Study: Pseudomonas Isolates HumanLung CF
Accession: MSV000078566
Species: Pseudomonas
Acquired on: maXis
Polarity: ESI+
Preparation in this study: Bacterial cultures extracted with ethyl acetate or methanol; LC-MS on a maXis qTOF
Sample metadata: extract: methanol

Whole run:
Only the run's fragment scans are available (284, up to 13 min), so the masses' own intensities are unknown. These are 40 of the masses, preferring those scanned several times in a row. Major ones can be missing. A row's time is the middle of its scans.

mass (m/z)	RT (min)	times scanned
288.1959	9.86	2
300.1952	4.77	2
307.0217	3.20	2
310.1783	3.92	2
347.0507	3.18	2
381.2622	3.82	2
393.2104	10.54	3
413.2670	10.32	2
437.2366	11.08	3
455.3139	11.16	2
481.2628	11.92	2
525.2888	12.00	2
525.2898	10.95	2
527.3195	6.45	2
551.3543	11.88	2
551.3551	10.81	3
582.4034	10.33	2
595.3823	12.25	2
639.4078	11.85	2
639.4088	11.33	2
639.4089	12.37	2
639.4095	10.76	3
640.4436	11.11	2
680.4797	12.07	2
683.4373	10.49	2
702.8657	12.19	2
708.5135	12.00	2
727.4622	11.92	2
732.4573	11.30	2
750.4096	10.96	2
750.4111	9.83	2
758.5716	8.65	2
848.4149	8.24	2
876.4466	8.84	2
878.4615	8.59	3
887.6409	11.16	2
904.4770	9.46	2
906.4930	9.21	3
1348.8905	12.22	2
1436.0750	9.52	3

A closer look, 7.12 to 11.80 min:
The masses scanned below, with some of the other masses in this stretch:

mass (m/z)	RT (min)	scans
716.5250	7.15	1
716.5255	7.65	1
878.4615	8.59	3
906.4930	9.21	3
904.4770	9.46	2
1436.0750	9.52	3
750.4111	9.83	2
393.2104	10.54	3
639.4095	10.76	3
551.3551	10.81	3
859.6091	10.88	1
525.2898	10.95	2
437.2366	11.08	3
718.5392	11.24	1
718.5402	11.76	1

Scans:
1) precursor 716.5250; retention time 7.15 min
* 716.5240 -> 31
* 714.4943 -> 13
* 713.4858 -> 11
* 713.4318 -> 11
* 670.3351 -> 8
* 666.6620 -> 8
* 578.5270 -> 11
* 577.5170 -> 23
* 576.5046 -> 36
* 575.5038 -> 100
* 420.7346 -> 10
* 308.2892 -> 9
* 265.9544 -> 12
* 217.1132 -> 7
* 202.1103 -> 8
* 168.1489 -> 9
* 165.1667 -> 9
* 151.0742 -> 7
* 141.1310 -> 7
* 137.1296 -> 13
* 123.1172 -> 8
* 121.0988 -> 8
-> Composition C39H75NO8P+; not identified further. Confidence 0.96.

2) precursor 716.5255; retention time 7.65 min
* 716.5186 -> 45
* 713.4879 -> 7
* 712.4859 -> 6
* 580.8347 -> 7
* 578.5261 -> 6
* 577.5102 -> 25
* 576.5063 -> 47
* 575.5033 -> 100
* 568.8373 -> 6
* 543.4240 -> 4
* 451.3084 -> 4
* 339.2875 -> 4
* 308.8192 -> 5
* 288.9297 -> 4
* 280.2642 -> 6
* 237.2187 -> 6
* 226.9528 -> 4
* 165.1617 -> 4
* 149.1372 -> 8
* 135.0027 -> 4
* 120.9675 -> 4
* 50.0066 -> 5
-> Composition C39H75NO8P+; not identified further. Confidence 0.97. Class: Glycerophospholipids.

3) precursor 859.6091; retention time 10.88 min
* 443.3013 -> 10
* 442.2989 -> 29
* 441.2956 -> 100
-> Composition C52H84NaO8+; not identified further. Confidence 0.99.

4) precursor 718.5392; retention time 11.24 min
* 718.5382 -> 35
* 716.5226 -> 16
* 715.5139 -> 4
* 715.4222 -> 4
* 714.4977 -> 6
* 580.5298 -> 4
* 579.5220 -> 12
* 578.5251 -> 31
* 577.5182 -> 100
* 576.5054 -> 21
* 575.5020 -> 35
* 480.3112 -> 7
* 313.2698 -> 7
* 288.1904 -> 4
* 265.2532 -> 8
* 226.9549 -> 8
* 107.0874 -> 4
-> Likely formula C39H76NO8P ([M+H]+, ion C39H77NO8P+). Confidence 0.94.

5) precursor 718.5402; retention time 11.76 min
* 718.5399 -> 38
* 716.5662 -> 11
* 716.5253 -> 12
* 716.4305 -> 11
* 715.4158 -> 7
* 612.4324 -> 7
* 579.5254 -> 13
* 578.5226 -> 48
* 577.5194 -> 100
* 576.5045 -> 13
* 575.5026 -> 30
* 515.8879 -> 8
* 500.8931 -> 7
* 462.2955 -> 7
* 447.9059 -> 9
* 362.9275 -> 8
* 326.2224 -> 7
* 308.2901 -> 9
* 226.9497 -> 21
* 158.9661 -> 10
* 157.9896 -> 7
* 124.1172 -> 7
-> Composition C39H77NO8P+; not identified further. Confidence 0.99.

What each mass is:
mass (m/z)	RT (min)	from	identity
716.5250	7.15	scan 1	C39H75NO8P+
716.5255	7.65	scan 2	C39H75NO8P+
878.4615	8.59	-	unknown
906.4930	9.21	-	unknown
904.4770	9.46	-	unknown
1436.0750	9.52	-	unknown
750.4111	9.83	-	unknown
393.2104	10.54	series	likely a PEG-type polymer or detergent, one of a series 44.026 Da apart in neutral mass
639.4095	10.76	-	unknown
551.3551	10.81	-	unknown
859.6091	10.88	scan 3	C52H84NaO8+
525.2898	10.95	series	likely a PEG-type polymer or detergent, one of a series 44.026 Da apart in neutral mass
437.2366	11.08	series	likely a PEG-type polymer or detergent, one of a series 44.026 Da apart in neutral mass
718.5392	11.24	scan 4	probably C39H76NO8P [M+H]+
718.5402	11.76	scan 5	C39H77NO8P+